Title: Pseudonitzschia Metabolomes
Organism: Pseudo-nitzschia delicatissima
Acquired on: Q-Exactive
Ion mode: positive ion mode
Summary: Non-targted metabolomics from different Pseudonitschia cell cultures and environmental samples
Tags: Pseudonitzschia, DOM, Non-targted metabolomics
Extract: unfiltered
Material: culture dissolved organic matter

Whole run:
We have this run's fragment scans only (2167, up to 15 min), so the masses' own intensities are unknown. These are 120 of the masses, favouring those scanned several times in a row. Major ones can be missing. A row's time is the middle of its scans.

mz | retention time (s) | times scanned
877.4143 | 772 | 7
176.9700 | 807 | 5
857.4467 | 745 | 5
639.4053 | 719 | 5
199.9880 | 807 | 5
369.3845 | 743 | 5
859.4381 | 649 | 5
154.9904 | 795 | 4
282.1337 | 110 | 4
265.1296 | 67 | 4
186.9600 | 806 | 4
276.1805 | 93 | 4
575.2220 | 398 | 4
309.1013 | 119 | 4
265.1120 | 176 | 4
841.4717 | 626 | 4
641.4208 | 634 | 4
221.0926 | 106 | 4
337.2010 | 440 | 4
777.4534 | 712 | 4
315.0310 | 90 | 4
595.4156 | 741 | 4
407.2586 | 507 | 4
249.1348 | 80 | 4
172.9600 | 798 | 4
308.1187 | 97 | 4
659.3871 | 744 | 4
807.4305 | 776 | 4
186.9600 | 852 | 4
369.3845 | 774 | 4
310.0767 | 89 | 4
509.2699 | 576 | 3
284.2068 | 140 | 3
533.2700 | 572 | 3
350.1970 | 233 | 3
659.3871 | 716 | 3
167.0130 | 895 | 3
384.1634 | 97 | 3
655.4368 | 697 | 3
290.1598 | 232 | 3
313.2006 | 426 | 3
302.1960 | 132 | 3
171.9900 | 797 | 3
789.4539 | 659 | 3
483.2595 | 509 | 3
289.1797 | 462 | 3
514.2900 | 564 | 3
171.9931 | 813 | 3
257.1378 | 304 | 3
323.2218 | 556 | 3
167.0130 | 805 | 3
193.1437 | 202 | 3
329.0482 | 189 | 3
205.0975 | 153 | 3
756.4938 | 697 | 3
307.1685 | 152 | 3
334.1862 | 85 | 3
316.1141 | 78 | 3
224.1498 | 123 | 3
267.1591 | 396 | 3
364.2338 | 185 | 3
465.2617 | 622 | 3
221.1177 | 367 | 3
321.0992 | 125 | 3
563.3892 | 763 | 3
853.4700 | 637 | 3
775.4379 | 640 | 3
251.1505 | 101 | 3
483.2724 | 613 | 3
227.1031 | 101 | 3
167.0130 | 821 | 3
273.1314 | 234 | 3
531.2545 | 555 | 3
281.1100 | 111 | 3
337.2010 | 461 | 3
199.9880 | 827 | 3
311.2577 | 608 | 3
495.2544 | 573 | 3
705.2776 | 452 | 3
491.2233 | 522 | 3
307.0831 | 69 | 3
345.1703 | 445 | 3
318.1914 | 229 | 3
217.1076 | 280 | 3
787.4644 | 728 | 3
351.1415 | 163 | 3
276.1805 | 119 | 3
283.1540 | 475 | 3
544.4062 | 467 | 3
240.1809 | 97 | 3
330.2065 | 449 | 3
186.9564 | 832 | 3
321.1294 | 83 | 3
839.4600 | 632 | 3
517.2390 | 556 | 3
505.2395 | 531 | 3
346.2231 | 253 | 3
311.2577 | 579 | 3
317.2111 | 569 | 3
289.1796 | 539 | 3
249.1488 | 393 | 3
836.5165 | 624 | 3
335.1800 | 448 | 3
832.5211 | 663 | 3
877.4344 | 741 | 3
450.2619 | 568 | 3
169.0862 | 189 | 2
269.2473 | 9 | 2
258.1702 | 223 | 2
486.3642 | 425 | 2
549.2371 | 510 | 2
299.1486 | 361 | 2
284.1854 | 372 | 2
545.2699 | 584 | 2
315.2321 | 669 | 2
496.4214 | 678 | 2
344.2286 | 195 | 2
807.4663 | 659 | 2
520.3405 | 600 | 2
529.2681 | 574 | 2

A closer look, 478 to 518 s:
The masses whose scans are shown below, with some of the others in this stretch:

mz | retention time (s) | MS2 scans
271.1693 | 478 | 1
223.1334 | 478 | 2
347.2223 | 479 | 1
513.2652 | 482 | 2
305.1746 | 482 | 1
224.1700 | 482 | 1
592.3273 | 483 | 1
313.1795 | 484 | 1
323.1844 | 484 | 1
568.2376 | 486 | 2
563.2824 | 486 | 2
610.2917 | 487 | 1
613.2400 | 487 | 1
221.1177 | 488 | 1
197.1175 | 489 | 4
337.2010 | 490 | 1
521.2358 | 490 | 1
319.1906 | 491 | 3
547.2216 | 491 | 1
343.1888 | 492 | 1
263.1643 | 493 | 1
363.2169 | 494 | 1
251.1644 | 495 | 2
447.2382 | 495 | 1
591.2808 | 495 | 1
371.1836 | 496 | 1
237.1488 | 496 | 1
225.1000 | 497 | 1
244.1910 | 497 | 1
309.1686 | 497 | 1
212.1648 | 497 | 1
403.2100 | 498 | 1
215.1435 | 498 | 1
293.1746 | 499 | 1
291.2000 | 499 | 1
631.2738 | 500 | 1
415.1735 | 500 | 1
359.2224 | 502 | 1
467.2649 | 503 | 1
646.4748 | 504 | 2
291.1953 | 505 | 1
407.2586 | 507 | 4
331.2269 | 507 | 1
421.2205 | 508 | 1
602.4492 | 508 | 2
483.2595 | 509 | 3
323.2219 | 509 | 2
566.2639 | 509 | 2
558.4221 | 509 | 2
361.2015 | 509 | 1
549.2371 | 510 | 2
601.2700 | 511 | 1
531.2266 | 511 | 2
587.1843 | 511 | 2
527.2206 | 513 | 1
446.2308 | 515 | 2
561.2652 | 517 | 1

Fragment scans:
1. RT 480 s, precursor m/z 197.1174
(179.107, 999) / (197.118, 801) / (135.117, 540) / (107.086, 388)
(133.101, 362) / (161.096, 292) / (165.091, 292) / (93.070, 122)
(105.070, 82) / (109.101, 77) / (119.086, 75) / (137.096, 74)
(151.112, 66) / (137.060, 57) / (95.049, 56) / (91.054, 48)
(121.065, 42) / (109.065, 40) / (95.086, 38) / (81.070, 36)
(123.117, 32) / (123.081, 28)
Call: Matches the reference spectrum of Loliolide. Formula C11H16O3, ion [M+H]+, structure C1(=O)C=C2C(C)(C)CC(O)CC2(C)O1.
Assigned peaks:
- 197.118 C11H17O3+ precursor
- 179.107 C11H15O2+ (loss of H2O)
- 161.096 C11H13O+ (loss of 2 H2O)
- 151.112 C10H15O+ (loss of CH2O2)
- 137.096 C9H13O+ (loss of C2H4O2)
- 137.060 C8H9O2+ (loss of C3H8O)
- 135.117 C10H15+ (loss of CH2O3)
- 133.101 C10H13+ (loss of CH2O2 + H2O)
- 123.117 C9H15+ (loss of C2H2O3)
- 123.081 C8H11O+ (loss of C3H6O2)
- 121.065 C8H9O+ (loss of C3H8O2)
- 119.086 C9H11+ (loss of C2H6O3)
- 109.101 C8H13+ (loss of C3H4O3)
- 109.065 C7H9O+ (loss of C4H8O2)
- 107.086 C8H11+ (loss of C3H6O3)
- 105.070 C8H9+ (loss of C3H8O3)
- 95.086 C7H11+ (loss of C4H6O3)
- 95.049 C6H7O+ (loss of C5H10O2)
- 93.070 C7H9+ (loss of C4H8O3)
- 91.054 C7H7+ (loss of C4H10O3)
- 81.070 C6H9+ (loss of C5H8O3)

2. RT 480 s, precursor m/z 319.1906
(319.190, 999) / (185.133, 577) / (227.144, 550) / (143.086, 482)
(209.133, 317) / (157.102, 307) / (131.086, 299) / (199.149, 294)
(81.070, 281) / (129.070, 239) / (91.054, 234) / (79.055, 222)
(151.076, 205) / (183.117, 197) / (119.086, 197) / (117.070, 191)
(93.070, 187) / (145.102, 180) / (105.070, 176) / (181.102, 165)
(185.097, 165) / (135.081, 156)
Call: The ion is C19H27O4+.
Assigned peaks:
- 319.190 C19H27O4+ precursor
- 227.144 C16H19O+ (loss of C3H8O3)
- 209.133 C16H17+
- 199.149 C15H19+ (loss of C4H8O4)
- 185.133 C14H17+ (loss of C5H10O4)
- 185.097 C13H13O+ (loss of C6H14O3)
- 183.117 C14H15+ (loss of C5H12O4)
- 157.102 C12H13+ (loss of C7H14O4)
- 151.076 C9H11O2+ (loss of C10H16O2)
- 145.102 C11H13+ (loss of C8H14O4)
- 143.086 C11H11+ (loss of C8H16O4)
- 135.081 C9H11O+ (loss of C10H16O3)
- 131.086 C10H11+ (loss of C9H16O4)
- 129.070 C10H9+ (loss of C9H18O4)
- 119.086 C9H11+
- 117.070 C9H9+
- 105.070 C8H9+
- 93.070 C7H9+
- 91.054 C7H7+
- 81.070 C6H9+
- 79.055 C6H7+

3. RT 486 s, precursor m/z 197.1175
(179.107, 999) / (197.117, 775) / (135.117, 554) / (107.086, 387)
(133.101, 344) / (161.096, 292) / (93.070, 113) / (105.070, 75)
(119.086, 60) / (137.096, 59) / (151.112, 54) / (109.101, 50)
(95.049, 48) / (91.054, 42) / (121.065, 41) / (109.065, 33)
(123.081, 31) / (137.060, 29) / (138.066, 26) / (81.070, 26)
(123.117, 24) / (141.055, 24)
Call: Neutral formula C11H16O3 ([M+H]+); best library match Loliolide, SMILES CC1(C)CC(O)CC2(C)OC(=O)C=C12.
Assigned peaks:
- 197.117 C11H17O3+ precursor
- 179.107 C11H15O2+ (loss of H2O)
- 161.096 C11H13O+ (loss of 2 H2O)
- 151.112 C10H15O+ (loss of CH2O2)
- 137.096 C9H13O+ (loss of C2H4O2)
- 137.060 C8H9O2+ (loss of C3H8O)
- 135.117 C10H15+ (loss of CH2O3)
- 133.101 C10H13+ (loss of CH2O2 + H2O)
- 123.117 C9H15+ (loss of C2H2O3)
- 123.081 C8H11O+ (loss of C3H6O2)
- 121.065 C8H9O+ (loss of C3H8O2)
- 119.086 C9H11+ (loss of C2H6O3)
- 109.101 C8H13+ (loss of C3H4O3)
- 109.065 C7H9O+ (loss of C4H8O2)
- 107.086 C8H11+ (loss of C3H6O3)
- 105.070 C8H9+ (loss of C3H8O3)
- 95.049 C6H7O+ (loss of C5H10O2)
- 93.070 C7H9+ (loss of C4H8O3)
- 91.054 C7H7+ (loss of C4H10O3)
- 81.070 C6H9+ (loss of C5H8O3)

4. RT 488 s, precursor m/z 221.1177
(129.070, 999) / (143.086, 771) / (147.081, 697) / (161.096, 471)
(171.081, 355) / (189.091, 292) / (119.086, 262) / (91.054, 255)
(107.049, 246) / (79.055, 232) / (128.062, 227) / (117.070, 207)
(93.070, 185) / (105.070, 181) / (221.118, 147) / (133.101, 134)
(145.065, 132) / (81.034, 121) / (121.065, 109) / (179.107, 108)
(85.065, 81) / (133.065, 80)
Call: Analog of Methyl jasmonate (CCC=CCC1C(=O)CCC1CC(=O)OC); mass difference -4.0313, -H4. 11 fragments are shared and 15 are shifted. Formula C13H16O3, [M+H]+. The scaffold is a hypothesis.
Assigned peaks:
- 221.118 C13H17O3+ precursor
- 189.091 C12H13O2+ (loss of CH4O)
- 171.081 C12H11O+
- 161.096 C11H13O+ (loss of C2H4O2)
- 147.081 C10H11O+ (loss of C3H6O2)
- 145.065 C10H9O+ (loss of C3H8O2)
- 143.086 C11H11+ (loss of C2H6O3)
- 133.101 C10H13+ (loss of C3H4O3)
- 129.070 C10H9+ (loss of C3H8O3)
- 119.086 C9H11+ (loss of C4H6O3)
- 117.070 C9H9+ (loss of C4H8O3)
- 107.049 C7H7O+ (loss of C6H10O2)
- 105.070 C8H9+ (loss of C5H8O3)
- 93.070 C7H9+ (loss of C6H8O3)
- 91.054 C7H7+ (loss of C6H10O3)
- 85.065 C5H9O+ (loss of C8H8O2)
- 81.034 C5H5O+ (loss of C8H12O2)
- 79.055 C6H7+ (loss of C7H10O3)

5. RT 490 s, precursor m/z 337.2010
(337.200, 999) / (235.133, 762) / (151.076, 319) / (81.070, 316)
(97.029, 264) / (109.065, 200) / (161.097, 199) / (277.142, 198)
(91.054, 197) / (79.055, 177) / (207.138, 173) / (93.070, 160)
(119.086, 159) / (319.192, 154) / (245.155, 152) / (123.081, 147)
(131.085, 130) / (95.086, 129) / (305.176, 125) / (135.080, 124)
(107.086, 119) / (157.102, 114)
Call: The ion is C19H29O5+.
Assigned peaks:
- 337.200 C19H29O5+ precursor
- 319.192 C19H27O4+ (loss of H2O)
- 305.176 C18H25O4+ (loss of CH4O)
- 245.155 C16H21O2+ (loss of C3H8O3)
- 235.133 C14H19O3+ (loss of C5H10O2)
- 207.138 C13H19O2+ (loss of C6H10O3)
- 161.097 C11H13O+ (loss of C8H16O4)
- 157.102 C12H13+ (loss of C7H16O5)
- 151.076 C9H11O2+ (loss of C10H18O3)
- 135.080 C9H11O+
- 131.085 C10H11+
- 123.081 C8H11O+
- 119.086 C9H11+
- 109.065 C7H9O+
- 107.086 C8H11+
- 97.029 C5H5O2+
- 95.086 C7H11+
- 93.070 C7H9+
- 91.054 C7H7+
- 81.070 C6H9+
- 79.055 C6H7+

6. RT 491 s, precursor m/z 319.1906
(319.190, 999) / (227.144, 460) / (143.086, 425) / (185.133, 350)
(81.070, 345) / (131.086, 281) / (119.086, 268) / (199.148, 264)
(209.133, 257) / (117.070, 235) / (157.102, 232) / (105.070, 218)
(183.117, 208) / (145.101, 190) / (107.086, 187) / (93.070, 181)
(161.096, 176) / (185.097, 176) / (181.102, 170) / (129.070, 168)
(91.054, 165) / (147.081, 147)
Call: The ion is C19H27O4+.
Assigned peaks:
- 319.190 C19H27O4+ precursor
- 227.144 C16H19O+ (loss of C3H8O3)
- 209.133 C16H17+
- 199.148 C15H19+ (loss of C4H8O4)
- 185.133 C14H17+ (loss of C5H10O4)
- 185.097 C13H13O+ (loss of C6H14O3)
- 183.117 C14H15+ (loss of C5H12O4)
- 161.096 C11H13O+ (loss of C8H14O3)
- 157.102 C12H13+ (loss of C7H14O4)
- 147.081 C10H11O+ (loss of C9H16O3)
- 145.101 C11H13+ (loss of C8H14O4)
- 143.086 C11H11+ (loss of C8H16O4)
- 131.086 C10H11+ (loss of C9H16O4)
- 129.070 C10H9+ (loss of C9H18O4)
- 119.086 C9H11+
- 117.070 C9H9+
- 107.086 C8H11+
- 105.070 C8H9+
- 93.070 C7H9+
- 91.054 C7H7+
- 81.070 C6H9+

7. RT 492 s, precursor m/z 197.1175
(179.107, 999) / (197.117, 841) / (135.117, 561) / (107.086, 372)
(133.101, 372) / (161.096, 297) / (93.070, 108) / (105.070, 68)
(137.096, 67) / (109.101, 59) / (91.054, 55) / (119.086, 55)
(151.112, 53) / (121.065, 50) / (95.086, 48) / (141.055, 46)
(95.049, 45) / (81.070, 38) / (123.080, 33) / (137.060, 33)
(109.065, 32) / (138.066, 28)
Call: [M+H]+ of Loliolide (C11H16O3); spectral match. CC1(C)CC(O)CC2(C)OC(=O)C=C12. Class: Organoheterocyclic compounds > Benzofurans.
Assigned peaks:
- 197.117 C11H17O3+ precursor
- 179.107 C11H15O2+ (loss of H2O)
- 161.096 C11H13O+ (loss of 2 H2O)
- 151.112 C10H15O+ (loss of CH2O2)
- 137.096 C9H13O+ (loss of C2H4O2)
- 137.060 C8H9O2+ (loss of C3H8O)
- 135.117 C10H15+ (loss of CH2O3)
- 133.101 C10H13+ (loss of CH2O2 + H2O)
- 123.080 C8H11O+ (loss of C3H6O2)
- 121.065 C8H9O+ (loss of C3H8O2)
- 119.086 C9H11+ (loss of C2H6O3)
- 109.101 C8H13+ (loss of C3H4O3)
- 109.065 C7H9O+ (loss of C4H8O2)
- 107.086 C8H11+ (loss of C3H6O3)
- 105.070 C8H9+ (loss of C3H8O3)
- 95.086 C7H11+ (loss of C4H6O3)
- 95.049 C6H7O+ (loss of C5H10O2)
- 93.070 C7H9+ (loss of C4H8O3)
- 91.054 C7H7+ (loss of C4H10O3)
- 81.070 C6H9+ (loss of C5H8O3)

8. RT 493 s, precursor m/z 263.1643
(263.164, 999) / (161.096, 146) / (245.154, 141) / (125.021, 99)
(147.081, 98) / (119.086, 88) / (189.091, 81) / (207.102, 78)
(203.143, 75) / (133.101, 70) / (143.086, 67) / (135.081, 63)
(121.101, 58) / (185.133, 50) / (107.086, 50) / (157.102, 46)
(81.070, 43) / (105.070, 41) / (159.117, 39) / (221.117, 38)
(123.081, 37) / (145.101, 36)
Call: The ion is C16H23O3+.
Assigned peaks:
- 263.164 C16H23O3+ precursor
- 245.154 C16H21O2+ (loss of H2O)
- 221.117 C13H17O3+ (loss of C3H6)
- 207.102 C12H15O3+ (loss of C4H8)
- 203.143 C14H19O+ (loss of C2H4O2)
- 189.091 C12H13O2+ (loss of C4H10O)
- 185.133 C14H17+ (loss of C2H6O3)
- 161.096 C11H13O+ (loss of C5H10O2)
- 159.117 C12H15+ (loss of C4H8O3)
- 157.102 C12H13+ (loss of C4H10O3)
- 147.081 C10H11O+ (loss of C6H12O2)
- 145.101 C11H13+ (loss of C5H10O3)
- 143.086 C11H11+ (loss of C5H12O3)
- 135.081 C9H11O+ (loss of C7H12O2)
- 133.101 C10H13+ (loss of C6H10O3)
- 123.081 C8H11O+ (loss of C8H12O2)
- 121.101 C9H13+ (loss of C7H10O3)
- 119.086 C9H11+ (loss of C7H12O3)
- 107.086 C8H11+ (loss of C8H12O3)
- 105.070 C8H9+ (loss of C8H14O3)
- 81.070 C6H9+ (loss of C10H14O3)

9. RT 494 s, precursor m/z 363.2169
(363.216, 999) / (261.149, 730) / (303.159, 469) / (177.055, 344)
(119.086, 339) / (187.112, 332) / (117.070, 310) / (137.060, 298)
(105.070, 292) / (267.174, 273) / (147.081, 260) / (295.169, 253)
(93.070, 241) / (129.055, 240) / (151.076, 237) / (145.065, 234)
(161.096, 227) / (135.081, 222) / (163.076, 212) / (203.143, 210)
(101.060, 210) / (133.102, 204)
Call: The ion is C21H31O5+.
Assigned peaks:
- 363.216 C21H31O5+ precursor
- 303.159 C18H23O4+ (loss of C3H8O)
- 295.169 C20H23O2+
- 267.174 C19H23O+
- 261.149 C16H21O3+ (loss of C5H10O2)
- 203.143 C14H19O+ (loss of C7H12O4)
- 187.112 C13H15O+ (loss of C8H16O4)
- 177.055 C10H9O3+ (loss of C11H22O2)
- 163.076 C10H11O2+
- 161.096 C11H13O+
- 151.076 C9H11O2+
- 147.081 C10H11O+
- 145.065 C10H9O+
- 137.060 C8H9O2+
- 135.081 C9H11O+
- 133.102 C10H13+
- 129.055 C6H9O3+
- 119.086 C9H11+
- 117.070 C9H9+
- 105.070 C8H9+
- 101.060 C5H9O2+
- 93.070 C7H9+

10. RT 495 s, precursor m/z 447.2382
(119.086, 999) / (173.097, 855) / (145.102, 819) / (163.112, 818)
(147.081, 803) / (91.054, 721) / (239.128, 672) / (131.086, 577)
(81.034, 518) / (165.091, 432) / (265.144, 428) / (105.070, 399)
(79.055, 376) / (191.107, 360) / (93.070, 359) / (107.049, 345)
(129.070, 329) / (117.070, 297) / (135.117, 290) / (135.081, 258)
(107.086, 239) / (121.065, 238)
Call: The ion is C25H35O7+.
Assigned peaks:
- 265.144 C15H21O4+ (loss of C10H14O3)
- 239.128 C13H19O4+
- 191.107 C12H15O2+
- 173.097 C12H13O+
- 165.091 C10H13O2+
- 163.112 C11H15O+
- 147.081 C10H11O+
- 145.102 C11H13+
- 135.117 C10H15+
- 135.081 C9H11O+
- 131.086 C10H11+
- 129.070 C10H9+
- 121.065 C8H9O+
- 119.086 C9H11+
- 117.070 C9H9+
- 107.086 C8H11+
- 107.049 C7H7O+
- 105.070 C8H9+
- 93.070 C7H9+
- 91.054 C7H7+
- 81.034 C5H5O+
- 79.055 C6H7+

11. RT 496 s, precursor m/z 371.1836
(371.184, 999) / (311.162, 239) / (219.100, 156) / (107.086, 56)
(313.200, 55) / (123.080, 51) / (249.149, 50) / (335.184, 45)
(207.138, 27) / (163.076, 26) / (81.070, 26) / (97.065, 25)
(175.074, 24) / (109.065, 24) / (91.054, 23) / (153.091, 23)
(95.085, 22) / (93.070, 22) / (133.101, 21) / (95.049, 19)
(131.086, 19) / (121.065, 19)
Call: Ion C20H28NaO5+, likely [M+Na]+ of C20H28O5; structure open.
Assigned peaks:
- 371.184 C20H28NaO5+ precursor
- 311.162 C18H24NaO3+ (loss of C2H4O2)
- 249.149 C15H21O3+ (loss of C5H7NaO2)
- 219.100 C11H16NaO3+ (loss of C9H12O2)
- 207.138 C13H19O2+ (loss of C7H9NaO3)
- 175.074 C9H12NaO2+ (loss of C11H16O3)
- 163.076 C10H11O2+
- 153.091 C9H13O2+
- 133.101 C10H13+
- 131.086 C10H11+
- 123.080 C8H11O+
- 121.065 C8H9O+
- 109.065 C7H9O+
- 107.086 C8H11+
- 97.065 C6H9O+
- 95.085 C7H11+
- 95.049 C6H7O+
- 93.070 C7H9+
- 91.054 C7H7+
- 81.070 C6H9+

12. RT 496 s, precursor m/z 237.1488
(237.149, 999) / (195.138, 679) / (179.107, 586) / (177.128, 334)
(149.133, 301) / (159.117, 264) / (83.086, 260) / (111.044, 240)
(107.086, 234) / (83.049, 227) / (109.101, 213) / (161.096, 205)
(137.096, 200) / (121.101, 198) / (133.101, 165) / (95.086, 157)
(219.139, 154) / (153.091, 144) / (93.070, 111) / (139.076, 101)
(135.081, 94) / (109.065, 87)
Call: Ion C14H21O3+, likely [M+H]+ of C14H20O3; structure open.
Assigned peaks:
- 237.149 C14H21O3+ precursor
- 219.139 C14H19O2+ (loss of H2O)
- 195.138 C12H19O2+ (loss of C2H2O)
- 179.107 C11H15O2+ (loss of C3H6O)
- 177.128 C12H17O+ (loss of C2H4O2)
- 161.096 C11H13O+ (loss of C3H8O2)
- 159.117 C12H15+ (loss of C2H6O3)
- 153.091 C9H13O2+ (loss of C5H8O)
- 149.133 C11H17+ (loss of C3H4O3)
- 139.076 C8H11O2+ (loss of C6H10O)
- 137.096 C9H13O+ (loss of C5H8O2)
- 135.081 C9H11O+ (loss of C5H10O2)
- 133.101 C10H13+ (loss of C4H8O3)
- 121.101 C9H13+ (loss of C5H8O3)
- 111.044 C6H7O2+ (loss of C8H14O)
- 109.101 C8H13+ (loss of C6H8O3)
- 109.065 C7H9O+ (loss of C7H12O2)
- 107.086 C8H11+ (loss of C6H10O3)
- 95.086 C7H11+ (loss of C7H10O3)
- 93.070 C7H9+ (loss of C7H12O3)
- 83.086 C6H11+ (loss of C8H10O3)
- 83.049 C5H7O+ (loss of C9H14O2)

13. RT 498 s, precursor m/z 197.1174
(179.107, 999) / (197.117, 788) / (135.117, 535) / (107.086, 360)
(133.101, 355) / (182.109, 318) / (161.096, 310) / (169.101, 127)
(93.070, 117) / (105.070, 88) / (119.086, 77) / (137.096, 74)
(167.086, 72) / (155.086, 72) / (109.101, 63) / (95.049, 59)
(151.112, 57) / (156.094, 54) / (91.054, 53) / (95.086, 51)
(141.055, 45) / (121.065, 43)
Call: Level 2: Loliolide | C11H16O3 | [M+H]+ | C12=CC(=O)OC1(C)CC(O)CC2(C)C. (Organoheterocyclic compounds > Benzofurans).
Assigned peaks:
- 197.117 C11H17O3+ precursor
- 179.107 C11H15O2+ (loss of H2O)
- 161.096 C11H13O+ (loss of 2 H2O)
- 151.112 C10H15O+ (loss of CH2O2)
- 137.096 C9H13O+ (loss of C2H4O2)
- 135.117 C10H15+ (loss of CH2O3)
- 133.101 C10H13+ (loss of CH2O2 + H2O)
- 121.065 C8H9O+ (loss of C3H8O2)
- 119.086 C9H11+ (loss of C2H6O3)
- 109.101 C8H13+ (loss of C3H4O3)
- 107.086 C8H11+ (loss of C3H6O3)
- 105.070 C8H9+ (loss of C3H8O3)
- 95.086 C7H11+ (loss of C4H6O3)
- 95.049 C6H7O+ (loss of C5H10O2)
- 93.070 C7H9+ (loss of C4H8O3)
- 91.054 C7H7+ (loss of C4H10O3)

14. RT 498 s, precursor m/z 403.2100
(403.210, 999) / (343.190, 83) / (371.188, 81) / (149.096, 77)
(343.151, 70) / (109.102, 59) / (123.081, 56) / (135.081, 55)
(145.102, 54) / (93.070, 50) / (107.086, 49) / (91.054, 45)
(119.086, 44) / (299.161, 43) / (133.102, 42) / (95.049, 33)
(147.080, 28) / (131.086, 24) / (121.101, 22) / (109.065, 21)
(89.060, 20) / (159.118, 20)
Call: Tentative composition C21H32NaO6+.
Assigned peaks:
- 403.210 C21H32NaO6+ precursor
- 343.190 C21H27O4+
- 343.151 C18H24NaO5+ (loss of C3H8O)
- 299.161 C17H24NaO3+ (loss of C4H8O3)
- 149.096 C10H13O+
- 147.080 C10H11O+
- 145.102 C11H13+
- 135.081 C9H11O+
- 133.102 C10H13+
- 131.086 C10H11+
- 123.081 C8H11O+
- 121.101 C9H13+
- 119.086 C9H11+
- 109.102 C8H13+
- 109.065 C7H9O+
- 107.086 C8H11+
- 95.049 C6H7O+
- 93.070 C7H9+
- 91.054 C7H7+

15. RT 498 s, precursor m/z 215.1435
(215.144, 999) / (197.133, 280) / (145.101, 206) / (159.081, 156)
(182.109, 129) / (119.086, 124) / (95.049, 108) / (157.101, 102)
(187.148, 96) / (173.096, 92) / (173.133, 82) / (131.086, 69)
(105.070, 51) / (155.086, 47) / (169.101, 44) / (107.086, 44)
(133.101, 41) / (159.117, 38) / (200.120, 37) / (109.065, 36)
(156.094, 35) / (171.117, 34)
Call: The ion is C15H19O+.
Assigned peaks:
- 215.144 C15H19O+ precursor
- 200.120 C14H16O+•
- 197.133 C15H17+ (loss of H2O)
- 187.148 C14H19+ (loss of CO)
- 182.109 C14H14+•
- 173.133 C13H17+ (loss of C2H2O)
- 173.096 C12H13O+ (loss of C3H6)
- 171.117 C13H15+ (loss of C2H4O)
- 169.101 C13H13+ (loss of C2H6O)
- 159.117 C12H15+ (loss of C3H4O)
- 159.081 C11H11O+ (loss of C4H8)
- 157.101 C12H13+ (loss of C3H6O)
- 156.094 C12H12+•
- 155.086 C12H11+ (loss of C3H8O)
- 145.101 C11H13+ (loss of C4H6O)
- 133.101 C10H13+ (loss of C5H6O)
- 131.086 C10H11+ (loss of C5H8O)
- 119.086 C9H11+ (loss of C6H8O)
- 109.065 C7H9O+ (loss of C8H10)
- 107.086 C8H11+ (loss of C7H8O)
- 105.070 C8H9+ (loss of C7H10O)
- 95.049 C6H7O+ (loss of C9H12)

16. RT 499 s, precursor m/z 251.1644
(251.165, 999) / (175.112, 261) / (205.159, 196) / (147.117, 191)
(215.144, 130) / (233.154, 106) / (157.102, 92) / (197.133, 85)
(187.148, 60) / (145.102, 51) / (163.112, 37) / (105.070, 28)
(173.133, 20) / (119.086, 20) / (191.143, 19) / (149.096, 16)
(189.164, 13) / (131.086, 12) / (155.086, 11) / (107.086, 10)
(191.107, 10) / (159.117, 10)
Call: Ion C15H23O3+, likely [M+H]+ of C15H22O3; structure open.
Assigned peaks:
- 251.165 C15H23O3+ precursor
- 233.154 C15H21O2+ (loss of H2O)
- 215.144 C15H19O+ (loss of 2 H2O)
- 205.159 C14H21O+ (loss of CH2O2)
- 197.133 C15H17+ (loss of 3 H2O)
- 191.143 C13H19O+ (loss of C2H4O2)
- 189.164 C14H21+ (loss of CH2O3)
- 187.148 C14H19+ (loss of CH2O2 + H2O)
- 175.112 C12H15O+ (loss of C3H8O2)
- 173.133 C13H17+ (loss of C2H6O3)
- 163.112 C11H15O+ (loss of C4H8O2)
- 157.102 C12H13+
- 155.086 C12H11+
- 149.096 C10H13O+ (loss of C5H10O2)
- 147.117 C11H15+ (loss of C4H8O3)
- 145.102 C11H13+ (loss of C4H10O3)
- 131.086 C10H11+ (loss of C5H12O3)
- 119.086 C9H11+ (loss of C6H12O3)
- 105.070 C8H9+ (loss of C7H14O3)

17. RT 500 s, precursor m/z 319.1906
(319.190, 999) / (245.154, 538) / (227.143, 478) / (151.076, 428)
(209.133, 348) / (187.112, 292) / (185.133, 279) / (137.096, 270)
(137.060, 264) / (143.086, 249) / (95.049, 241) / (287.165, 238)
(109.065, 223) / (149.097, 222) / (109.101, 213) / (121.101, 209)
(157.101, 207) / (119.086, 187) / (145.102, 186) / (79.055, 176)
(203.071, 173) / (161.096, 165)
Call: The ion is C19H27O4+.
Assigned peaks:
- 319.190 C19H27O4+ precursor
- 287.165 C18H23O3+ (loss of CH4O)
- 245.154 C16H21O2+ (loss of C3H6O2)
- 227.143 C16H19O+ (loss of C3H8O3)
- 209.133 C16H17+
- 203.071 C12H11O3+ (loss of C7H16O)
- 187.112 C13H15O+ (loss of C6H12O3)
- 185.133 C14H17+ (loss of C5H10O4)
- 161.096 C11H13O+ (loss of C8H14O3)
- 157.101 C12H13+ (loss of C7H14O4)
- 151.076 C9H11O2+ (loss of C10H16O2)
- 149.097 C10H13O+ (loss of C9H14O3)
- 145.102 C11H13+ (loss of C8H14O4)
- 143.086 C11H11+ (loss of C8H16O4)
- 137.096 C9H13O+ (loss of C10H14O3)
- 137.060 C8H9O2+ (loss of C11H18O2)
- 121.101 C9H13+ (loss of C10H14O4)
- 119.086 C9H11+
- 109.101 C8H13+
- 109.065 C7H9O+
- 95.049 C6H7O+
- 79.055 C6H7+

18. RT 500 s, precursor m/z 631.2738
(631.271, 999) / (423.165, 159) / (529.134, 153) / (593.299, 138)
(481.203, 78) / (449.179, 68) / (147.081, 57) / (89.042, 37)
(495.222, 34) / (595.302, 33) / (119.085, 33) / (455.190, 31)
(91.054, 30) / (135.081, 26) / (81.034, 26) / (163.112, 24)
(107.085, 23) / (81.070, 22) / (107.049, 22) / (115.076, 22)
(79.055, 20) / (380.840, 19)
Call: Tentative composition C31H44NaO12+.
Assigned peaks:
- 631.271 C31H44NaO12+ precursor
- 455.190 C20H32NaO10+ (loss of C11H12O2)
- 449.179 C21H30NaO9+ (loss of C10H14O3)
- 163.112 C11H15O+
- 147.081 C10H11O+
- 135.081 C9H11O+
- 119.085 C9H11+
- 115.076 C6H11O2+
- 107.085 C8H11+
- 107.049 C7H7O+
- 91.054 C7H7+
- 81.070 C6H9+
- 81.034 C5H5O+
- 79.055 C6H7+

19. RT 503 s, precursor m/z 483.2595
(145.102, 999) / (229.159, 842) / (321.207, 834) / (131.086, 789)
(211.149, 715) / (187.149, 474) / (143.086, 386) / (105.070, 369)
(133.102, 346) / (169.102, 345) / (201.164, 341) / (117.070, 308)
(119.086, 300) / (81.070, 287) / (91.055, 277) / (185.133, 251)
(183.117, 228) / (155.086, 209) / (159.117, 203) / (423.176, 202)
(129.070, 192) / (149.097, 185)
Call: The ion is C25H39O9+.
Assigned peaks:
- 321.207 C19H29O4+ (loss of C6H10O5)
- 229.159 C16H21O+
- 211.149 C16H19+
- 201.164 C15H21+
- 187.149 C14H19+
- 185.133 C14H17+
- 183.117 C14H15+
- 169.102 C13H13+
- 159.117 C12H15+
- 155.086 C12H11+
- 149.097 C10H13O+
- 145.102 C11H13+
- 143.086 C11H11+
- 133.102 C10H13+
- 131.086 C10H11+
- 129.070 C10H9+
- 119.086 C9H11+
- 117.070 C9H9+
- 105.070 C8H9+
- 91.055 C7H7+
- 81.070 C6H9+

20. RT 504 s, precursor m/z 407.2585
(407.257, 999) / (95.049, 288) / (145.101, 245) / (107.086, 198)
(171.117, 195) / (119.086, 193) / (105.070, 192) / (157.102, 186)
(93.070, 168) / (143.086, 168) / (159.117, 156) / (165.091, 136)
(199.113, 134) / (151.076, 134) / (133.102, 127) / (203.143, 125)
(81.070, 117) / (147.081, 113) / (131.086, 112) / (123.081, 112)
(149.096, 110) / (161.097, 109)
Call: Tentative composition C27H35O3+.
Assigned peaks:
- 407.257 C27H35O3+ precursor
- 203.143 C14H19O+
- 199.113 C14H15O+
- 171.117 C13H15+
- 165.091 C10H13O2+
- 161.097 C11H13O+
- 159.117 C12H15+
- 157.102 C12H13+
- 151.076 C9H11O2+
- 149.096 C10H13O+
- 147.081 C10H11O+
- 145.101 C11H13+
- 143.086 C11H11+
- 133.102 C10H13+
- 131.086 C10H11+
- 123.081 C8H11O+
- 119.086 C9H11+
- 107.086 C8H11+
- 105.070 C8H9+
- 95.049 C6H7O+
- 93.070 C7H9+
- 81.070 C6H9+

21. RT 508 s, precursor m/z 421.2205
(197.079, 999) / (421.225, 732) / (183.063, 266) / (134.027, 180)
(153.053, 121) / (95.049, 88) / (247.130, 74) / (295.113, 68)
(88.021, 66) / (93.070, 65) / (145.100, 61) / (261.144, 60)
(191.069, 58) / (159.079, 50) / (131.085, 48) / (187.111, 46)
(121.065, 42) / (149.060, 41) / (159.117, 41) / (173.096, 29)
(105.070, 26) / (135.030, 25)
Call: Fragments with one fitting formula: 95.049 C6H7O+, 93.070 C7H9+.

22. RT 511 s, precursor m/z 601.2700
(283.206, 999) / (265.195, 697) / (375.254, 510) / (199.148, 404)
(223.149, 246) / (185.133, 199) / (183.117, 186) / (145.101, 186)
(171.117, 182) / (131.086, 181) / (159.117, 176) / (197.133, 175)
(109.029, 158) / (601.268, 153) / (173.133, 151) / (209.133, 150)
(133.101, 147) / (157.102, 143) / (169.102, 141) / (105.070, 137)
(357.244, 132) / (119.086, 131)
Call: C25H45O16+ fits the precursor's mass; [M+H]+ of C25H44O16. Structure not assigned.
Assigned peaks:
- 601.268 C25H45O16+ precursor
- 375.254 C23H35O4+
- 357.244 C23H33O3+
- 283.206 C20H27O+
- 265.195 C20H25+
- 223.149 C17H19+
- 209.133 C16H17+
- 199.148 C15H19+
- 197.133 C15H17+
- 185.133 C14H17+
- 183.117 C14H15+
- 173.133 C13H17+
- 171.117 C13H15+
- 169.102 C13H13+
- 159.117 C12H15+
- 157.102 C12H13+
- 145.101 C11H13+
- 133.101 C10H13+
- 131.086 C10H11+
- 119.086 C9H11+
- 109.029 C6H5O2+
- 105.070 C8H9+

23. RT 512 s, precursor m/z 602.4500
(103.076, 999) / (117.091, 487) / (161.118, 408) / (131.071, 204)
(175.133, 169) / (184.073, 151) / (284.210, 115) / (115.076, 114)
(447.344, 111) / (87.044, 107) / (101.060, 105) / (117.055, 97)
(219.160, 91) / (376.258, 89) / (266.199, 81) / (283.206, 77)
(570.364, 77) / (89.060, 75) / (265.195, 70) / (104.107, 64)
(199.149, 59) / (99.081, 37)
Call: Tentative composition C29H64NO11+. This scan alone may not settle the call.
Assigned peaks:
- 283.206 C20H27O+
- 265.195 C20H25+
- 219.160 C11H23O4+
- 199.149 C15H19+
- 175.133 C9H19O3+
- 161.118 C8H17O3+
- 131.071 C6H11O3+
- 117.091 C6H13O2+
- 117.055 C5H9O3+
- 115.076 C6H11O2+
- 103.076 C5H11O2+
- 101.060 C5H9O2+
- 89.060 C4H9O2+
- 87.044 C4H7O2+

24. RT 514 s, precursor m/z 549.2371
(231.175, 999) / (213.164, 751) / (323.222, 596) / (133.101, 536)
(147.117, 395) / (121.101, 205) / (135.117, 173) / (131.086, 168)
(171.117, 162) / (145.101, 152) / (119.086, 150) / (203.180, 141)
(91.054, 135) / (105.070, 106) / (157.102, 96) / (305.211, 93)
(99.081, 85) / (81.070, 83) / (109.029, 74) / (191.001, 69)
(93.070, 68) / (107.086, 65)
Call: Tentatively the lipid SQMG 16:4 (C25H40O11S, [M+H]+).
Assigned peaks:
- 323.222 C19H31O4+
- 305.211 C19H29O3+
- 231.175 C16H23O+
- 213.164 C16H21+
- 203.180 C15H23+
- 191.001 C6H7O5S+
- 171.117 C13H15+
- 157.102 C12H13+
- 147.117 C11H15+
- 145.101 C11H13+
- 135.117 C10H15+
- 133.101 C10H13+
- 131.086 C10H11+
- 121.101 C9H13+
- 119.086 C9H11+
- 109.029 C6H5O2+
- 107.086 C8H11+
- 105.070 C8H9+
- 99.081 C6H11O+
- 93.070 C7H9+
- 91.054 C7H7+
- 81.070 C6H9+

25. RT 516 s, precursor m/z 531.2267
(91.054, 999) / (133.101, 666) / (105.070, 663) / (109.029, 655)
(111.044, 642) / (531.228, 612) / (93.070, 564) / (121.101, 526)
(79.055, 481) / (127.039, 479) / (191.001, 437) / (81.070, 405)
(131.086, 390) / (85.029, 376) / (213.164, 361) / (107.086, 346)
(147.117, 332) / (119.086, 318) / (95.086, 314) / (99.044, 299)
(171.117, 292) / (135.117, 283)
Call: Appears at about the same time as scan 24, and together they fit one molecule, C25H40O11S, as [M+H]+ there and [M+H-H2O]+ here. So this ion is probably C25H39O10S+.
Assigned peaks:
- 531.228 C25H39O10S+ precursor
- 213.164 C16H21+
- 191.001 C6H7O5S+
- 171.117 C13H15+
- 147.117 C11H15+
- 135.117 C10H15+
- 133.101 C10H13+
- 131.086 C10H11+
- 127.039 C6H7O3+
- 121.101 C9H13+
- 119.086 C9H11+
- 111.044 C6H7O2+
- 109.029 C6H5O2+
- 107.086 C8H11+
- 105.070 C8H9+
- 99.044 C5H7O2+
- 95.086 C7H11+
- 93.070 C7H9+
- 91.054 C7H7+
- 85.029 C4H5O2+
- 81.070 C6H9+
- 79.055 C6H7+

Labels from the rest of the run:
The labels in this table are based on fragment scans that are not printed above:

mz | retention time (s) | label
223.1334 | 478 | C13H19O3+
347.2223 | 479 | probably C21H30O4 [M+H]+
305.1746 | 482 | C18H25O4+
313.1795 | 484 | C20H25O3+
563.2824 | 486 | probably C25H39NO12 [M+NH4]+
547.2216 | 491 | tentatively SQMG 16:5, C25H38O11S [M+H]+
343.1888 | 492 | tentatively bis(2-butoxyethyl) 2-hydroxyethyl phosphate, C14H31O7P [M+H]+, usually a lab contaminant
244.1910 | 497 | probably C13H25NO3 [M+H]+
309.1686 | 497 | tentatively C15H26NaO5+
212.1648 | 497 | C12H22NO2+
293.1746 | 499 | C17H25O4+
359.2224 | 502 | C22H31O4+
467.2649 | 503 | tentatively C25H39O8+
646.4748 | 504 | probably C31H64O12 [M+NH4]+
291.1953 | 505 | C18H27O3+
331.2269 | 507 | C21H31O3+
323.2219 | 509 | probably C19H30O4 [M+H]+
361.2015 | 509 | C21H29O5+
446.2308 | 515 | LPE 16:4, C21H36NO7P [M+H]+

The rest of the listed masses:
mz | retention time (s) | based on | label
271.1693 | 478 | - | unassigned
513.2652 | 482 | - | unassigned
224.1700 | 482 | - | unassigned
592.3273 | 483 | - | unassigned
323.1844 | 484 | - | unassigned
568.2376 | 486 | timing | probably [M+Na]+ of the molecule that gives 563.2824 (C25H39NO12)
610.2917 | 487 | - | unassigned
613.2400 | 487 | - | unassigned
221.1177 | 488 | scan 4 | probably C13H16O3 [M+H]+
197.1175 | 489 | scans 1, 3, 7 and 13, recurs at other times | putatively Loliolide, C11H16O3 [M+H]+ (perhaps background, or a peak's tail)
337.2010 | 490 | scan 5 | C19H29O5+
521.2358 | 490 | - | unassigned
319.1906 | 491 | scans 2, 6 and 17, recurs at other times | C19H27O4+ (perhaps background, or a peak's tail)
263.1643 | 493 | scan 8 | C16H23O3+
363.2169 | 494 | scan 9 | C21H31O5+
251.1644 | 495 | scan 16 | probably C15H22O3 [M+H]+
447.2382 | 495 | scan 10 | C25H35O7+
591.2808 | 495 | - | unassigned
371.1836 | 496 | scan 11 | probably C20H28O5 [M+Na]+
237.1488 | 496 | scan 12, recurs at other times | probably C14H20O3 [M+H]+ (perhaps background, or a peak's tail)
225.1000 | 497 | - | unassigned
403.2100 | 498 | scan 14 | tentatively C21H32NaO6+
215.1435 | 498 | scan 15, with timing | probably [M+H-2H2O]+ of the molecule that gives 251.1644 (C15H22O3)
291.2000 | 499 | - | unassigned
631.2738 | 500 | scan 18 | tentatively C31H44NaO12+
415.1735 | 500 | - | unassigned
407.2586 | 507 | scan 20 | tentatively C27H35O3+
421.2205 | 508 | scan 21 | unassigned
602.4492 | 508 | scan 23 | tentatively C29H64NO11+
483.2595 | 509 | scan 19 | C25H39O9+
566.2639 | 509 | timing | probably [M+NH4]+ of the molecule that gives 549.2371 (tentatively SQMG 16:4)
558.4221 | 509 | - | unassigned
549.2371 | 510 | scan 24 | tentatively SQMG 16:4, C25H40O11S [M+H]+
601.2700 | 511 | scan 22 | probably C25H44O16 [M+H]+
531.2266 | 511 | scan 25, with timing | probably [M+H-H2O]+ of the molecule that gives 549.2371 (tentatively SQMG 16:4)
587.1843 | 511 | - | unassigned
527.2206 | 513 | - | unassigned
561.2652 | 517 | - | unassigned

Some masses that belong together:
- At 486 s, 2 masses probably come from one molecule, C25H39NO12: 563.2824 [M+NH4]+ and 568.2376 [M+Na]+.
- At 495 s, 2 masses probably come from one molecule, C15H22O3: 251.1644 [M+H]+ and 215.1435 [M+H-2H2O]+.
- At 510 s, 3 masses probably come from one molecule, tentatively SQMG 16:4 (C25H40O11S): 549.2371 [M+H]+, 566.2639 [M+NH4]+ and 531.2266 [M+H-H2O]+.